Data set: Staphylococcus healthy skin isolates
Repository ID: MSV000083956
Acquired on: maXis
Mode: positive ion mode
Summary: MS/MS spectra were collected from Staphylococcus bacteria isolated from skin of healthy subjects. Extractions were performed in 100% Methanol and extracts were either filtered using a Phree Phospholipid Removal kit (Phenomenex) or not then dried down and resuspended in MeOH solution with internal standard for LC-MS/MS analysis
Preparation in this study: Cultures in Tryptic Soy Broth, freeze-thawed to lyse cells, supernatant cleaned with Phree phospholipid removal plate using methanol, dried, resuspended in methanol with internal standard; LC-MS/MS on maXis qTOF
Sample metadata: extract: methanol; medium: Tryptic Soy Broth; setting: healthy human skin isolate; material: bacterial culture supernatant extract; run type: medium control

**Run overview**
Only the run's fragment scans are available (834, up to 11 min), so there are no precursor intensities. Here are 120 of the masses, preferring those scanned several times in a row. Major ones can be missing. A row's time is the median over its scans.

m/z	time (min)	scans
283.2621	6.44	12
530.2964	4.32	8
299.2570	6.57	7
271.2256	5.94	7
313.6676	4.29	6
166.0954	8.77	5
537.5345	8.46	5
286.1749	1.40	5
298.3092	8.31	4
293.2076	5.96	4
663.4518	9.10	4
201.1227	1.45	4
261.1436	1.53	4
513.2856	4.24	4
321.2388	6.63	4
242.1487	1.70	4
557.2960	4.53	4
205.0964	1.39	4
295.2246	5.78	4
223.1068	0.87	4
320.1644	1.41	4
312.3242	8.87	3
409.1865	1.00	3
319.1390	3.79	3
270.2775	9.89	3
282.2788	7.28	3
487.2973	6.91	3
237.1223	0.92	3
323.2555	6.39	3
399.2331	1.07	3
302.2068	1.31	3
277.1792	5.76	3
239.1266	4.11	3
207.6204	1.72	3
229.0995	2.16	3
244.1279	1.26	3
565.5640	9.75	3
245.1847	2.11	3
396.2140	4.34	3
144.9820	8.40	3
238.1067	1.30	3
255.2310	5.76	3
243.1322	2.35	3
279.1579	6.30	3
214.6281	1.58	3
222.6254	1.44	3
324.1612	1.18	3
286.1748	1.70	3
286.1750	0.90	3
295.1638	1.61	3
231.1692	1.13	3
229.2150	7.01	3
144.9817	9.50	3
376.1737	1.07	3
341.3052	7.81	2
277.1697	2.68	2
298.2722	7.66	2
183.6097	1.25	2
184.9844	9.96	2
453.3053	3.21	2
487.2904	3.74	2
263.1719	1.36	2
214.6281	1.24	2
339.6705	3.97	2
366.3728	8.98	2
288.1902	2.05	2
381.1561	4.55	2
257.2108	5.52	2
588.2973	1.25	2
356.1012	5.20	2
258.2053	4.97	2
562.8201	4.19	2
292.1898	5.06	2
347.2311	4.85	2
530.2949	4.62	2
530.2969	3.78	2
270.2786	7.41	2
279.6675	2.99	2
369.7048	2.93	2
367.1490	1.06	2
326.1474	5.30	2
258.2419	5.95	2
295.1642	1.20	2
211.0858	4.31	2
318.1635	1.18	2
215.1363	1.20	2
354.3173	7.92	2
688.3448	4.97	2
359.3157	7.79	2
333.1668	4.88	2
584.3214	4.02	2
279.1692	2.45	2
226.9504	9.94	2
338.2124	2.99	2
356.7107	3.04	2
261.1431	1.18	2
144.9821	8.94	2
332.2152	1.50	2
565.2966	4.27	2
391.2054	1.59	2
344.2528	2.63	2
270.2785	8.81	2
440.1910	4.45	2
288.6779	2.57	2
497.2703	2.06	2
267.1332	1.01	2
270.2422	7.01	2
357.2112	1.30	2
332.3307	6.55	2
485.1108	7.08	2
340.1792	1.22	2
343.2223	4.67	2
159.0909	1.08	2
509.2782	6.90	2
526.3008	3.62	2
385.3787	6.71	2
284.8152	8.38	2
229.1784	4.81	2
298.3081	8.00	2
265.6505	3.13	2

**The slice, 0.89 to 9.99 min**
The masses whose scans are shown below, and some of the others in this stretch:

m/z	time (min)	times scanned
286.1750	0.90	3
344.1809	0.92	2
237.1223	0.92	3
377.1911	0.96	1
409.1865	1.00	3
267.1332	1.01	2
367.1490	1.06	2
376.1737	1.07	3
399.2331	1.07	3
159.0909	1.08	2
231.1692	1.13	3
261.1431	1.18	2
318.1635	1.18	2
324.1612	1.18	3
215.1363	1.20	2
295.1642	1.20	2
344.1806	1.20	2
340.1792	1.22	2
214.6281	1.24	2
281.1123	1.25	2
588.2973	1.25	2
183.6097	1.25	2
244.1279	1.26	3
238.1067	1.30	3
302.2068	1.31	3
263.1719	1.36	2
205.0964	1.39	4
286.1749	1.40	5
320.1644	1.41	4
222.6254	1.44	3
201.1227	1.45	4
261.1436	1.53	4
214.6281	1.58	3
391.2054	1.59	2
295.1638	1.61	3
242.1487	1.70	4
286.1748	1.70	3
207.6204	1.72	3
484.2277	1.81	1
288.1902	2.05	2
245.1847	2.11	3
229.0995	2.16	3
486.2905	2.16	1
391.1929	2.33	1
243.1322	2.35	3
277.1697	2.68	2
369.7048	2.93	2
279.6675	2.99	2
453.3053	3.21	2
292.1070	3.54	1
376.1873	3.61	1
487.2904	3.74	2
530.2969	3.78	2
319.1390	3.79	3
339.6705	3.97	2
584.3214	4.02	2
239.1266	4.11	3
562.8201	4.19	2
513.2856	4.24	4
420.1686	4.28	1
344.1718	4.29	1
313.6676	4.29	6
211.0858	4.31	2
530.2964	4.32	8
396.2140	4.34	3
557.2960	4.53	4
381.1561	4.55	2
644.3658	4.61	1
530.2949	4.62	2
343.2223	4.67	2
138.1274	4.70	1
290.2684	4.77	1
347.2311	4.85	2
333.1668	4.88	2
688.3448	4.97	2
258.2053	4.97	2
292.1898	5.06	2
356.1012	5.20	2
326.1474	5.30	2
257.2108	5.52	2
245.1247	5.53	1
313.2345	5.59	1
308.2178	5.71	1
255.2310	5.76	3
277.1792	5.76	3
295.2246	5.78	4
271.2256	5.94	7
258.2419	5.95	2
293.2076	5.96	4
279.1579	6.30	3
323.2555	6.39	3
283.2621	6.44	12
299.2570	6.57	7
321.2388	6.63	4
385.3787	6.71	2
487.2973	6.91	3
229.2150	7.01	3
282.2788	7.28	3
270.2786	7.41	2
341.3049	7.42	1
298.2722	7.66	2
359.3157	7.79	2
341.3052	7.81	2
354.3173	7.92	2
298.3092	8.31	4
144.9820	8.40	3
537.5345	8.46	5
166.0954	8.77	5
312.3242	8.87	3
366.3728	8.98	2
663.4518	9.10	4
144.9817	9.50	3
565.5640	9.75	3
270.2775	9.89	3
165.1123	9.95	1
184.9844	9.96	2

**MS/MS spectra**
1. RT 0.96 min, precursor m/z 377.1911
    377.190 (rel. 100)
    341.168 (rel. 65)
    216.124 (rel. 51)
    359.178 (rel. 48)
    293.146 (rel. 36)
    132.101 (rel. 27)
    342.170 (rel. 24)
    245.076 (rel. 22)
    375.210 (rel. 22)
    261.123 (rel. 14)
Precursor loses H2O to 359.178, 2 H2O to 341.168.

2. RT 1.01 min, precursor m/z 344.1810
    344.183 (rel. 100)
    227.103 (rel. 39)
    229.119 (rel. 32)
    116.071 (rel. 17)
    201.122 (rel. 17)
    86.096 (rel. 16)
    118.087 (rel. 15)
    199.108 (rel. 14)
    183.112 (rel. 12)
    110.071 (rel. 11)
[M+H]+ of C15H25N3O6; a weak lead is Val-Glu-Pro, CC(C)C(N)C(=O)NC(CCC(=O)O)C(=O)N1CCCC1C(=O)O or something close to it. Class: Carboxylic acids and derivatives. This scan alone may not settle the call.
Peaks: m/z 344.183 C15H26N3O6+ precursor; m/z 229.119 C10H17N2O4+; m/z 227.103 C10H15N2O4+; m/z 201.122 C9H17N2O3+; m/z 199.108 C9H15N2O3+; m/z 183.112 C9H15N2O2+; m/z 118.087 C5H12NO2+; m/z 116.071 C5H10NO2+; m/z 110.071 C5H8N3+; m/z 86.096 C5H12N+

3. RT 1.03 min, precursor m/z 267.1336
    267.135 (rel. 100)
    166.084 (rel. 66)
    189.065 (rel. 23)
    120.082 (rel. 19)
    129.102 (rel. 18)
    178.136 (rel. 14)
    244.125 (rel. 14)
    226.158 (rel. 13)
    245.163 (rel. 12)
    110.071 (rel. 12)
[M+H]+ of C13H18N2O4; a weak lead is H-Thr-Phe-OH, CC(O)C(N)C(=O)NC(Cc1ccccc1)C(=O)O or something close to it. This scan alone may not settle the call.
Structure candidates for C13H18N2O4 [M+H]+, most likely first: H-Thr-Phe-OH, CC(O)C(N)C(=O)NC(Cc1ccccc1)C(=O)O 27%; something else 73%
Peaks: m/z 267.135 C13H19N2O4+ precursor; m/z 189.065 C10H9N2O2+; m/z 166.084 C9H12NO2+; m/z 129.102 C6H13N2O+; m/z 120.082 C8H10N+

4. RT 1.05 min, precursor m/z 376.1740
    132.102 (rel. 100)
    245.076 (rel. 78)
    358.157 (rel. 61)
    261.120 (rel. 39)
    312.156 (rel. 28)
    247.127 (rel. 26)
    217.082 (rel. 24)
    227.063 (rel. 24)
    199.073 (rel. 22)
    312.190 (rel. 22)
Precursor loses CH2O2 + H2O to 312.156.

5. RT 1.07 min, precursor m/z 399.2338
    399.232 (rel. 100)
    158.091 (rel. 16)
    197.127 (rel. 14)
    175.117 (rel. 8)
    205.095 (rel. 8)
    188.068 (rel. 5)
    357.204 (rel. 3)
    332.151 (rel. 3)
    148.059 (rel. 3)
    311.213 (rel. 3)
Ranked ion formulas (unconfirmed): C22H31N4O3+, score 0.13.

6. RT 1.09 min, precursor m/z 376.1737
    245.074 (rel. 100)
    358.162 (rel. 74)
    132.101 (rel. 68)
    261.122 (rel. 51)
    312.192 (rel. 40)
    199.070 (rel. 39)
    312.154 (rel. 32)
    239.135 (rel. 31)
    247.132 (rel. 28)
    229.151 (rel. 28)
Tentative composition C15H26N3O8+. This scan alone may not settle the call.
Peaks: m/z 358.162 C15H24N3O7+ loss of H2O; m/z 312.154 C14H22N3O5+ loss of CH2O2 + H2O; m/z 261.122 C14H17N2O3+; m/z 245.074 C9H13N2O6+; m/z 199.070 C8H11N2O4+; m/z 132.101 C6H14NO2+

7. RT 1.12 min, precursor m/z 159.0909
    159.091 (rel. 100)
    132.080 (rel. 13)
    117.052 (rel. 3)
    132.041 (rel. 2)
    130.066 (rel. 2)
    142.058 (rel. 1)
Ion C10H11N2+, likely [M+H]+ of C10H10N2; structure open.
Structure candidates for C10H10N2 [M+H]+, most likely first: 1,2,3,4-tetrahydropyrrolo[2,3-b]indole, c1ccc2c3c([nH]c2c1)NCC3 14%; something else 86%
Peaks: m/z 159.091 C10H11N2+ precursor; m/z 132.080 C9H10N+ loss of HCN; m/z 130.066 C9H8N+ loss of CH3N

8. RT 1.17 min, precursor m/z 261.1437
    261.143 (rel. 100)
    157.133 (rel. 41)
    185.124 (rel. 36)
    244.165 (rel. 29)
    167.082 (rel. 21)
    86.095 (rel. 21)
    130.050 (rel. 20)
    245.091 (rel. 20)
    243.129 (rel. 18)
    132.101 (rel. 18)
Composition C11H21N2O5+; not identified further. This scan alone may not settle the call.

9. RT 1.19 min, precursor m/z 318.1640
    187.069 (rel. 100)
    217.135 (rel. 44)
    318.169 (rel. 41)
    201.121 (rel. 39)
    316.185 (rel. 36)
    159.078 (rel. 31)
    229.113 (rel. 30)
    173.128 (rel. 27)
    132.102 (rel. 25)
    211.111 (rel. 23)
Tentative composition C13H24N3O6+. This scan alone may not settle the call.
Structure candidates for C13H23N3O6 [M+H]+, most likely first: Glu-Gly-Ile, CCC(C)C(NC(=O)CNC(=O)C(N)CCC(=O)O)C(=O)O 11%; Glu-Gly-Leu, CC(C)CC(NC(=O)CNC(=O)C(N)CCC(=O)O)C(=O)O 3%; something else 86%
Peaks: m/z 318.169 C13H24N3O6+ precursor; m/z 201.121 C9H17N2O3+; m/z 187.069 C7H11N2O4+; m/z 173.128 C8H17N2O2+; m/z 132.102 C6H14NO2+

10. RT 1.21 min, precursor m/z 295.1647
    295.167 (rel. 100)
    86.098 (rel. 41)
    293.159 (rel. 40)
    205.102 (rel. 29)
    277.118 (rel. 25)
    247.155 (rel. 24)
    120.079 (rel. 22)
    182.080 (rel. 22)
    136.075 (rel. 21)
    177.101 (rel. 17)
Low-mass fragments fit 86.098 C5H12N+. Commonly read as 86.098 (leucine or isoleucine immonium), though other structures fit.

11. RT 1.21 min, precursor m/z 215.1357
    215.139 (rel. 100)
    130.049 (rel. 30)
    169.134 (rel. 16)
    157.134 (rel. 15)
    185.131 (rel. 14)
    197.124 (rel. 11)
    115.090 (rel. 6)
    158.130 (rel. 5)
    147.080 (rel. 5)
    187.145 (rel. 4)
Tentative composition C10H19N2O3+. This scan alone may not settle the call.
Peaks: m/z 215.139 C10H19N2O3+ precursor; m/z 187.145 C9H19N2O2+ loss of CO; m/z 169.134 C9H17N2O+ loss of CH2O2; m/z 157.134 C8H17N2O+ loss of C2H2O2; m/z 130.049 C5H8NO3+ loss of C5H11N

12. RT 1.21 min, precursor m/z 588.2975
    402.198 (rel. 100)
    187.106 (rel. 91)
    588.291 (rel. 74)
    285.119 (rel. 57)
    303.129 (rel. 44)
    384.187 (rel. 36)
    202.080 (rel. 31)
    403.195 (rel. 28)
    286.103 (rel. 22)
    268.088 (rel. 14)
Tentative composition C24H42N7O10+.

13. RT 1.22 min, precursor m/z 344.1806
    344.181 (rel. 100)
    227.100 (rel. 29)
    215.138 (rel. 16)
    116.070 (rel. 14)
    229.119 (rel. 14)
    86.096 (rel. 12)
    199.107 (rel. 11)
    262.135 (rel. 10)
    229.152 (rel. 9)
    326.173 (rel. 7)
Precursor loses H2O to 326.173, C5H7NO3 to 215.138. Low-mass fragments fit 116.070 C5H10NO2+, 86.096 C5H12N+. Commonly read as 86.096 (leucine or isoleucine immonium), though other structures fit.

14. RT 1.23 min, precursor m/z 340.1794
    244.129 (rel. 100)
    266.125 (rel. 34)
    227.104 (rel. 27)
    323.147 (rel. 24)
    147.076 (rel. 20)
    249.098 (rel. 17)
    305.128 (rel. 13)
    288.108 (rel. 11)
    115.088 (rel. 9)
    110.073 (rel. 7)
Tentative composition C18H22N5O2+. This scan alone may not settle the call. Much of the strong signal is not assigned to this ion.

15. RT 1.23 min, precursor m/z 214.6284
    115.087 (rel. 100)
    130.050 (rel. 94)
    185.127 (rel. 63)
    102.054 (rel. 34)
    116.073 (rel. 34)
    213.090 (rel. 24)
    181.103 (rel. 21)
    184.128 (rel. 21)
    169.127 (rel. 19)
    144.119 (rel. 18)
No annotation.

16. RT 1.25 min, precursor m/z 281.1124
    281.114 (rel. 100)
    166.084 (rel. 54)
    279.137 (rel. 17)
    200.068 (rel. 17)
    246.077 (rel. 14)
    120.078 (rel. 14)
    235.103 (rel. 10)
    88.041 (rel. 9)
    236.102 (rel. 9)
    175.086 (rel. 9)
Composition C13H17N2O5+; not identified further.

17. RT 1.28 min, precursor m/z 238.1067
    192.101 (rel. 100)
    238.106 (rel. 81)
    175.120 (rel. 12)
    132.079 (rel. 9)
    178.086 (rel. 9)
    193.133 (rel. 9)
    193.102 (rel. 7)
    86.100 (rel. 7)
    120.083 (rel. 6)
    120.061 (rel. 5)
Ion C12H16NO4+, likely [M+H]+ of C12H15NO4; structure open. Class: Carboxylic acids and derivatives.
Peaks: m/z 238.106 C12H16NO4+ precursor; m/z 192.101 C11H14NO2+ loss of CH2O2; m/z 178.086 C10H12NO2+ loss of C2H4O2; m/z 132.079 C9H10N+

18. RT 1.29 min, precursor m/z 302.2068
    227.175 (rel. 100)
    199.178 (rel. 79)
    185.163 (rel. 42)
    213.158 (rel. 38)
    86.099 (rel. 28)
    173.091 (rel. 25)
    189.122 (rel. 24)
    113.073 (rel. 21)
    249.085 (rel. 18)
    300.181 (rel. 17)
Precursor loses C2H5NO2 to 227.175. Ranked ion formulas (unconfirmed): C14H28N3O4+, score 0.16.

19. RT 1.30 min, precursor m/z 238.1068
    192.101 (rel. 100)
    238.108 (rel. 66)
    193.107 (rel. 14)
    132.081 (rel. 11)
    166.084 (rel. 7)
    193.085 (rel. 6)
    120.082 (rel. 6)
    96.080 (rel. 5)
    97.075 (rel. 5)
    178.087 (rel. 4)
[M+H]+ of C12H15NO4; a weak lead is N-lactoyl-phenylalanine, CC(O)C(=O)NC(Cc1ccccc1)C(=O)O or something close to it. Class: Carboxylic acids and derivatives.
Structure candidates for C12H15NO4 [M+H]+, most likely first: N-lactoyl-phenylalanine, CC(O)C(=O)NC(Cc1ccccc1)C(=O)O 15%; 3-hydroxypropionyl phenylalanine, O=C(CCO)NC(Cc1ccccc1)C(=O)O 6%; something else 79%
Peaks: m/z 238.108 C12H16NO4+ precursor; m/z 193.085 C11H13O3+ loss of CH3NO; m/z 192.101 C11H14NO2+ loss of CH2O2; m/z 178.087 C10H12NO2+ loss of C2H4O2; m/z 166.084 C9H12NO2+ loss of C3H4O2; m/z 132.081 C9H10N+; m/z 120.082 C8H10N+; m/z 96.080 C6H10N+

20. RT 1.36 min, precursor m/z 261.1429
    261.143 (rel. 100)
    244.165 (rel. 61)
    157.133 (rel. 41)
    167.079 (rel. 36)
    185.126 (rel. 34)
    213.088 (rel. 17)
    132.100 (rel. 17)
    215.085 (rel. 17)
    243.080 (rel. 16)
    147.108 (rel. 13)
Ion C11H21N2O5+, likely [M+H]+ of C11H20N2O5; structure open. Class: Carboxylic acids and derivatives.
Peaks: m/z 261.143 C11H21N2O5+ precursor; m/z 213.088 C9H13N2O4+; m/z 185.126 C9H17N2O2+ loss of C2H4O3; m/z 157.133 C8H17N2O+; m/z 132.100 C6H14NO2+

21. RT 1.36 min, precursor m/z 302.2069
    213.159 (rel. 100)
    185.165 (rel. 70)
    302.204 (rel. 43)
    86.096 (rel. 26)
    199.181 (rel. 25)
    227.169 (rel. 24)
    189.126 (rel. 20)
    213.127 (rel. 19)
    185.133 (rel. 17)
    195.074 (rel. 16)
Low-mass fragments fit 86.096 C5H12N+. Commonly read as 86.096 (leucine or isoleucine immonium), though other structures fit. Ranked ion formulas (unconfirmed): C14H28N3O4+, score 0.15.

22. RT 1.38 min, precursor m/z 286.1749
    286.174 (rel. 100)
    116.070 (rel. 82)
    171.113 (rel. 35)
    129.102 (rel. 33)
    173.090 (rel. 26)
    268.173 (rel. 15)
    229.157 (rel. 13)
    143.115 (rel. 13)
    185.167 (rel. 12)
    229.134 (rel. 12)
Ion C13H24N3O4+, likely [M+H]+ of C13H23N3O4; structure open.
Structure candidates for C13H23N3O4 [M+H]+, most likely first: CC(C)CC(N)C(=O)NCC(=O)N1CCCC1C(=O)O 21%; Ile-Gly-Pro, CCC(C)C(N)C(=O)NCC(=O)N1CCCC1C(=O)O 10%; Gly-Leu-Pro, CC(C)CC(NC(=O)CN)C(=O)N1CCCC1C(=O)O 9%; Gly-Ile-Pro, CCC(C)C(NC(=O)CN)C(=O)N1CCCC1C(=O)O 6%; something else 54%
Peaks: m/z 286.174 C13H24N3O4+ precursor; m/z 171.113 C8H15N2O2+; m/z 129.102 C6H13N2O+; m/z 116.070 C5H10NO2+

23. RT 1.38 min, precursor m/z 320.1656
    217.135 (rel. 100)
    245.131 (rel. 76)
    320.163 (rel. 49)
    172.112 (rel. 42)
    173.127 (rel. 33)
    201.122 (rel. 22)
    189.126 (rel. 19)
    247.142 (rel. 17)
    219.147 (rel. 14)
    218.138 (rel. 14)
Ion C13H26N3O4S+, likely [M+H]+ of C13H25N3O4S; structure open. Class: Carboxylic acids and derivatives. This scan alone may not settle the call.
Structure candidates for C13H25N3O4S [M+H]+, most likely first: Met-Leu-Gly, CSCCC(N)C(=O)NC(CC(C)C)C(=O)NCC(=O)O 10%; Met-Ile-Gly, CCC(C)C(NC(=O)C(N)CCSC)C(=O)NCC(=O)O 10%; something else 80%
Peaks: m/z 320.163 C13H26N3O4S+ precursor; m/z 245.131 C11H21N2O2S+ loss of C2H5NO2; m/z 219.147 C13H19N2O+; m/z 201.122 C9H17N2O3+; m/z 173.127 C8H17N2O2+; m/z 172.112 C12H14N+

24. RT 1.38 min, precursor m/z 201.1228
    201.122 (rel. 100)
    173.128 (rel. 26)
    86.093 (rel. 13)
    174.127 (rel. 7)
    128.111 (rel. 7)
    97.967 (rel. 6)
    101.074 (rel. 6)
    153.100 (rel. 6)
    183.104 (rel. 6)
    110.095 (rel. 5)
Composition C9H17N2O3+; not identified further. This scan alone may not settle the call.

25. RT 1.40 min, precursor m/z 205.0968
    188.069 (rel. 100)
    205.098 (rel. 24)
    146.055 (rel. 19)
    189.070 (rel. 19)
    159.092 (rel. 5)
Likely Tryptophan, NC(Cc1c[nH]c2ccccc12)C(=O)O (C11H12N2O2, [M+H]+). Class: Indoles and derivatives. This scan alone may not settle the call.
Structure candidates for C11H12N2O2 [M+H]+, most likely first: Tryptophan, NC(Cc1c[nH]c2ccccc12)C(=O)O 72%; something else 28%
Peaks: m/z 205.098 C11H13N2O2+ precursor; m/z 188.069 C11H10NO2+ loss of NH3; m/z 159.092 C10H11N2+ tryptophan immonium

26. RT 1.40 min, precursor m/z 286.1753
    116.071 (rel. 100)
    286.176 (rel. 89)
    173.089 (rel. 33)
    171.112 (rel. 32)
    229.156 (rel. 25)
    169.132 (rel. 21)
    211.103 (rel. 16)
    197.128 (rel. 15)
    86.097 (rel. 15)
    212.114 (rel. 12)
Ion C13H24N3O4+, likely [M+H]+ of C13H23N3O4; structure open.
Structure candidates for C13H23N3O4 [M+H]+, most likely first: CC(C)CC(N)C(=O)NCC(=O)N1CCCC1C(=O)O 31%; Ile-Gly-Pro, CCC(C)C(N)C(=O)NCC(=O)N1CCCC1C(=O)O 13%; Gly-Ile-Pro, CCC(C)C(NC(=O)CN)C(=O)N1CCCC1C(=O)O 6%; Gly-Leu-Pro, CC(C)CC(NC(=O)CN)C(=O)N1CCCC1C(=O)O 6%; something else 44%
Peaks: m/z 286.176 C13H24N3O4+ precursor; m/z 229.156 C11H21N2O3+ loss of C2H3NO; m/z 197.128 C10H17N2O2+ loss of C3H7NO2; m/z 171.112 C8H15N2O2+; m/z 169.132 C9H17N2O+; m/z 116.071 C5H10NO2+; m/z 86.097 C5H12N+

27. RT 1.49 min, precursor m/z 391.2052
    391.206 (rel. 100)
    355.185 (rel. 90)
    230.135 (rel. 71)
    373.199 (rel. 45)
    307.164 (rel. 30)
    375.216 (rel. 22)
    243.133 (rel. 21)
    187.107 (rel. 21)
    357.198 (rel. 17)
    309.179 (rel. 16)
Ion C17H31N2O8+, likely [M+H]+ of C17H30N2O8; structure open. Class: Carboxylic acids and derivatives.
Peaks: m/z 373.199 C17H29N2O7+ loss of H2O; m/z 355.185 C17H27N2O6+ loss of 2 H2O; m/z 309.179 C16H25N2O4+; m/z 307.164 C16H23N2O4+; m/z 243.133 C11H19N2O4+; m/z 187.107 C8H15N2O3+

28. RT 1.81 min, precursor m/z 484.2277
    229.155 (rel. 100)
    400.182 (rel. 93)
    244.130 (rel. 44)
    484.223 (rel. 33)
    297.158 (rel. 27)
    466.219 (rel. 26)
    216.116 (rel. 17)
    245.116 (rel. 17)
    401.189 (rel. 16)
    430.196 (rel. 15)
Precursor loses H2O to 466.219, 3 H2O to 430.196. Ranked ion formulas (unconfirmed): C22H34N3O9+, score 0.21.

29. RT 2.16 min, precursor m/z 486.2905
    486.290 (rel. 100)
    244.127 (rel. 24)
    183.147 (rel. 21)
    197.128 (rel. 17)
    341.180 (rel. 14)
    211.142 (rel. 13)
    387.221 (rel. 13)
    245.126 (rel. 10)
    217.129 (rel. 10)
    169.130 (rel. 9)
Tentative composition C22H40N5O7+.
Peaks: m/z 486.290 C22H40N5O7+ precursor; m/z 387.221 C17H31N4O6+ loss of C5H9NO; m/z 341.180 C15H25N4O5+; m/z 217.129 C8H17N4O3+; m/z 197.128 C10H17N2O2+

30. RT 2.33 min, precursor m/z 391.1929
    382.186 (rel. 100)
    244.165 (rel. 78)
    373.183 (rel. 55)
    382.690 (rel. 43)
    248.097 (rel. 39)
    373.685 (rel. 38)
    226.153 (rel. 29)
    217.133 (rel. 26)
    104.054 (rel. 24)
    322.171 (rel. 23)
Precursor loses H2O to 373.183.

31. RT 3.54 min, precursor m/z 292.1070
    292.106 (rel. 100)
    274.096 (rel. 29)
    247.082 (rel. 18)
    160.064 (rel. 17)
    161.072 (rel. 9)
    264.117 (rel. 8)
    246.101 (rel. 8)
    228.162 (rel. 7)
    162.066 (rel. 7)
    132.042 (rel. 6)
Tentative composition C17H14N3O2+.

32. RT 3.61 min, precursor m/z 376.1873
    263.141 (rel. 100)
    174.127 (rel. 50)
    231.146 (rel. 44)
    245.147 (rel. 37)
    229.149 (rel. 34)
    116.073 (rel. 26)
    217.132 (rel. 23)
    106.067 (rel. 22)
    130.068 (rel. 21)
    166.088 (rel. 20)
No annotation.

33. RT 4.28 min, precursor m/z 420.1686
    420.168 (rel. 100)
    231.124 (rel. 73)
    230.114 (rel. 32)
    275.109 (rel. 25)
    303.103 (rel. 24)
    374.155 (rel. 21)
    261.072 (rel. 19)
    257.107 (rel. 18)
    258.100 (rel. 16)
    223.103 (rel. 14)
Unknown.

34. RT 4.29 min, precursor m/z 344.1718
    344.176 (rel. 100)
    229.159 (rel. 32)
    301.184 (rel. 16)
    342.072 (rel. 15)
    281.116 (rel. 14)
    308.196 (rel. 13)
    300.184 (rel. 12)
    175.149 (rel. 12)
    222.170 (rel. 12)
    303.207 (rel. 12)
Precursor loses HCl to 308.196, CO2 to 300.184.

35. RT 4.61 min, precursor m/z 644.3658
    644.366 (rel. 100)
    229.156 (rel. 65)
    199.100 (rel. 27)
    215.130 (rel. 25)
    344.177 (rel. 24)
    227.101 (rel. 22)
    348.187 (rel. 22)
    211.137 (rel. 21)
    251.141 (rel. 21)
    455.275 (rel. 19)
Ranked ion formulas (unconfirmed): C32H54NO12+, score 0.10.

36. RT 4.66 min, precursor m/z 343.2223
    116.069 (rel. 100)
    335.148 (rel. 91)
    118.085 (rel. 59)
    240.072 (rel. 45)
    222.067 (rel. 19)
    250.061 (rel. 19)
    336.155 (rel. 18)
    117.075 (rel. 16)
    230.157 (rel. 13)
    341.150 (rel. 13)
Tentative composition C17H31N2O5+. Much of the strong signal is not assigned to this ion.

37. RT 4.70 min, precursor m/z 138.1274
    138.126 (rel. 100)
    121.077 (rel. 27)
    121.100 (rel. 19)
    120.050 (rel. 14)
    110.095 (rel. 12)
Composition C9H16N+; not identified further.

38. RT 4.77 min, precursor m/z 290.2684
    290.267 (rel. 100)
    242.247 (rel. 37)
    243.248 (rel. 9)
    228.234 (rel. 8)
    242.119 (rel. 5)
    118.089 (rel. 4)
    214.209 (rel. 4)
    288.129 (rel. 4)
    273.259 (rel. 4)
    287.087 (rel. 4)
Ranked ion formulas (unconfirmed): C16H36NO3+, score 0.14.

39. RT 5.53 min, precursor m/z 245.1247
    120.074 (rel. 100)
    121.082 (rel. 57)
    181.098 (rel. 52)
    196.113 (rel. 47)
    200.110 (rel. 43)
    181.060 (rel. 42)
Tentative composition C14H17N2O2+. This scan alone may not settle the call.

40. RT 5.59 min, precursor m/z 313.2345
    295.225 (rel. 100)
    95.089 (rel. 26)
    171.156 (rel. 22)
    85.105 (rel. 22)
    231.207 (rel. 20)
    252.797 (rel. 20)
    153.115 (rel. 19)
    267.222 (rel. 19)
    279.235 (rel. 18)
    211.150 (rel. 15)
Precursor loses H2O to 295.225. Ranked ion formulas (unconfirmed): C18H33O4+, score 0.78. If right, neutral C18H32O4, [M+H]+. Assuming C18H33O4+: assigned ions: 295.225 C18H31O3+, 211.150 C16H19+.

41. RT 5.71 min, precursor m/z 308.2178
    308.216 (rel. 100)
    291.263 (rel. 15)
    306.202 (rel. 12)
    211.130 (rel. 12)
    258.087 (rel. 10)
Tentative composition C16H31NNaO3+.

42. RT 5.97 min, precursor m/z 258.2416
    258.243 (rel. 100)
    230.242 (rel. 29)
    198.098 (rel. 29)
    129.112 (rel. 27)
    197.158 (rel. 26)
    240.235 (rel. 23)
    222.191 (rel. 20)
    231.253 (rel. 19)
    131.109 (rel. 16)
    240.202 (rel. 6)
Composition C15H32NO2+; not identified further. This scan alone may not settle the call.

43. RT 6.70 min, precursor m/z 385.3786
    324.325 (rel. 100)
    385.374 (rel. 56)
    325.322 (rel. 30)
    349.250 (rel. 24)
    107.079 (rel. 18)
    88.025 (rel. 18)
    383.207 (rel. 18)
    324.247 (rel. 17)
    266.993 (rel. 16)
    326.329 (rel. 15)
Ranked ion formulas (unconfirmed): C23H49N2O2+, score 0.11.

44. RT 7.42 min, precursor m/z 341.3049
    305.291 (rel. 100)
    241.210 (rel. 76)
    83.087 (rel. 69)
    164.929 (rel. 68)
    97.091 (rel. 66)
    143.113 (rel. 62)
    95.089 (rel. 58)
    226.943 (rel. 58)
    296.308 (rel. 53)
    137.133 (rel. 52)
Low-mass fragments fit 137.133 C10H17+, 83.087 C6H11+.

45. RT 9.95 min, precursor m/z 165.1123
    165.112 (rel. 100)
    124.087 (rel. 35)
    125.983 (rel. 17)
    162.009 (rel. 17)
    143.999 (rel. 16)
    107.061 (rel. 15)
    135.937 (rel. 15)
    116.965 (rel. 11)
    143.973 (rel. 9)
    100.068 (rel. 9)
Tentative composition C8H13N4+. This ion alone may not settle the call.

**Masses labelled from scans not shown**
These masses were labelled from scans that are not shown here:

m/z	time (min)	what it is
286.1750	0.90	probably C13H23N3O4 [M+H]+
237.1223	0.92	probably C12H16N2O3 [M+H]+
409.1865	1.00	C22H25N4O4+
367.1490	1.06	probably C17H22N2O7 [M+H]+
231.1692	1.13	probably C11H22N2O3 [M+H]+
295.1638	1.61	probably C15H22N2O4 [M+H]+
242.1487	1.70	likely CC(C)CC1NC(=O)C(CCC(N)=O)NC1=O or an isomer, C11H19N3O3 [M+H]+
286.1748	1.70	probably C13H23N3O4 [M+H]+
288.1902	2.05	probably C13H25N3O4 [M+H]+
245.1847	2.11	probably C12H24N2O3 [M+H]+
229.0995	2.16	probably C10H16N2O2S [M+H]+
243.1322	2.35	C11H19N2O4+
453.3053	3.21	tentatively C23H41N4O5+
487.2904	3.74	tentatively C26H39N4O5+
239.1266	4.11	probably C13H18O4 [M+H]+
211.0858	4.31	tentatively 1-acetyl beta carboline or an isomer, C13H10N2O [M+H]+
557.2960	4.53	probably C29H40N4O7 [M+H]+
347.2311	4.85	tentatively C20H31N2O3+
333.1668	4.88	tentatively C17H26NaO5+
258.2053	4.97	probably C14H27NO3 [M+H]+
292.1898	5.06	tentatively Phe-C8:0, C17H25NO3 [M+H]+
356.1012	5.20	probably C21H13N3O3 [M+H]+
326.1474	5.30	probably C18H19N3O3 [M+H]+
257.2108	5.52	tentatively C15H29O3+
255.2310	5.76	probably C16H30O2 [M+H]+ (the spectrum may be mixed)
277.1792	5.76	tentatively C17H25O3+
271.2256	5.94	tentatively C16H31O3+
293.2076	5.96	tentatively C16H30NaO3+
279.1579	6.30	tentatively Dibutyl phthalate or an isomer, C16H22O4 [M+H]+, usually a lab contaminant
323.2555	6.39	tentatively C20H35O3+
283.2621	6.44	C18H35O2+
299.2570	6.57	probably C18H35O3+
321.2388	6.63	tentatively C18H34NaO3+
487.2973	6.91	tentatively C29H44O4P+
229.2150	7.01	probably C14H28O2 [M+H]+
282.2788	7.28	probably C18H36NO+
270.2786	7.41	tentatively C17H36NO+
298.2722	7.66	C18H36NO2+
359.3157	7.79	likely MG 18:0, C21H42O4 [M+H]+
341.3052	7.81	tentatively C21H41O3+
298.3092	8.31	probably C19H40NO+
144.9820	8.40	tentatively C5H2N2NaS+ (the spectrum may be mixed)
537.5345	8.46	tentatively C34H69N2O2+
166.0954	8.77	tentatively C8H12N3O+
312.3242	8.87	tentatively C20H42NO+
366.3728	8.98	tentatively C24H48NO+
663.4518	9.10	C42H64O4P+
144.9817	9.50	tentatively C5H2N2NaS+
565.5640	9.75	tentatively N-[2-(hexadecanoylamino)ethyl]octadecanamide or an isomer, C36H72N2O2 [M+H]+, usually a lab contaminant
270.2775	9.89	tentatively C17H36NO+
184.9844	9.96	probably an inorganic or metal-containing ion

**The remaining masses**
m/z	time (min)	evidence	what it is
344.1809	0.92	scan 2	tentatively Val-Glu-Pro or an isomer, C15H25N3O6 [M+H]+
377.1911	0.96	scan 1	no label
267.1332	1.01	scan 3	tentatively H-Thr-Phe-OH or an isomer, C13H18N2O4 [M+H]+
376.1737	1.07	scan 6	tentatively C15H26N3O8+
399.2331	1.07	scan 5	no label
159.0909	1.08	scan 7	probably C10H10N2 [M+H]+
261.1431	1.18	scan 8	probably C11H21N2O5+
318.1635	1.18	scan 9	tentatively C13H24N3O6+
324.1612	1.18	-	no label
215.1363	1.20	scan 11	tentatively C10H19N2O3+
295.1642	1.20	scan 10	no label
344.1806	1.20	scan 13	no label
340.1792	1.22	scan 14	tentatively C18H22N5O2+ (the spectrum may be mixed)
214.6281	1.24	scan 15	no label
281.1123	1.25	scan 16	probably C13H17N2O5+
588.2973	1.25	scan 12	tentatively C24H42N7O10+
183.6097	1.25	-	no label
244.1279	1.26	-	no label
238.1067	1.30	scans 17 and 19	tentatively N-lactoyl-phenylalanine or an isomer, C12H15NO4 [M+H]+
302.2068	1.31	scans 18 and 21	no label
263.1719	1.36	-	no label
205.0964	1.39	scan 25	likely Tryptophan, C11H12N2O2 [M+H]+
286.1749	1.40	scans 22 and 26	probably C13H23N3O4 [M+H]+
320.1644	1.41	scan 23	probably C13H25N3O4S [M+H]+
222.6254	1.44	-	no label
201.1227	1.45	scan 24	probably C9H17N2O3+
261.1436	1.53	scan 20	probably C11H20N2O5 [M+H]+
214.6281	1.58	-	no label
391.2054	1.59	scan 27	probably C17H30N2O8 [M+H]+
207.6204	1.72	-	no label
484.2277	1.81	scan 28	no label
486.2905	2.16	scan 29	tentatively C22H40N5O7+
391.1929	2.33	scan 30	no label
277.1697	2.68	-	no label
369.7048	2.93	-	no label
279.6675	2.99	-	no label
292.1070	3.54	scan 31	tentatively C17H14N3O2+
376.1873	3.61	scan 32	no label
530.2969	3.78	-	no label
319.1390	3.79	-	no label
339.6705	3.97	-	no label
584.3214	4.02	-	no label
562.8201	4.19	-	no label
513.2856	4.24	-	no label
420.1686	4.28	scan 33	no label
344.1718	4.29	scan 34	no label
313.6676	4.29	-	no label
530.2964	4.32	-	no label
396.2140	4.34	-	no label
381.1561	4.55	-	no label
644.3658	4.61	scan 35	no label
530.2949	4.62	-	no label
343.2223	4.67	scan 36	tentatively C17H31N2O5+ (the spectrum may be mixed)
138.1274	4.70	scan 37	probably C9H16N+
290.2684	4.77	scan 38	no label
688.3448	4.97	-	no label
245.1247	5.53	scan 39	tentatively C14H17N2O2+
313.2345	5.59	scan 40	no label
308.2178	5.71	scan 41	tentatively C16H31NNaO3+
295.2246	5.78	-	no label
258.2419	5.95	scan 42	probably C15H32NO2+
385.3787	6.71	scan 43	no label
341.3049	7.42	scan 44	no label
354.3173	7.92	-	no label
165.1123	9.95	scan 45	tentatively C8H13N4+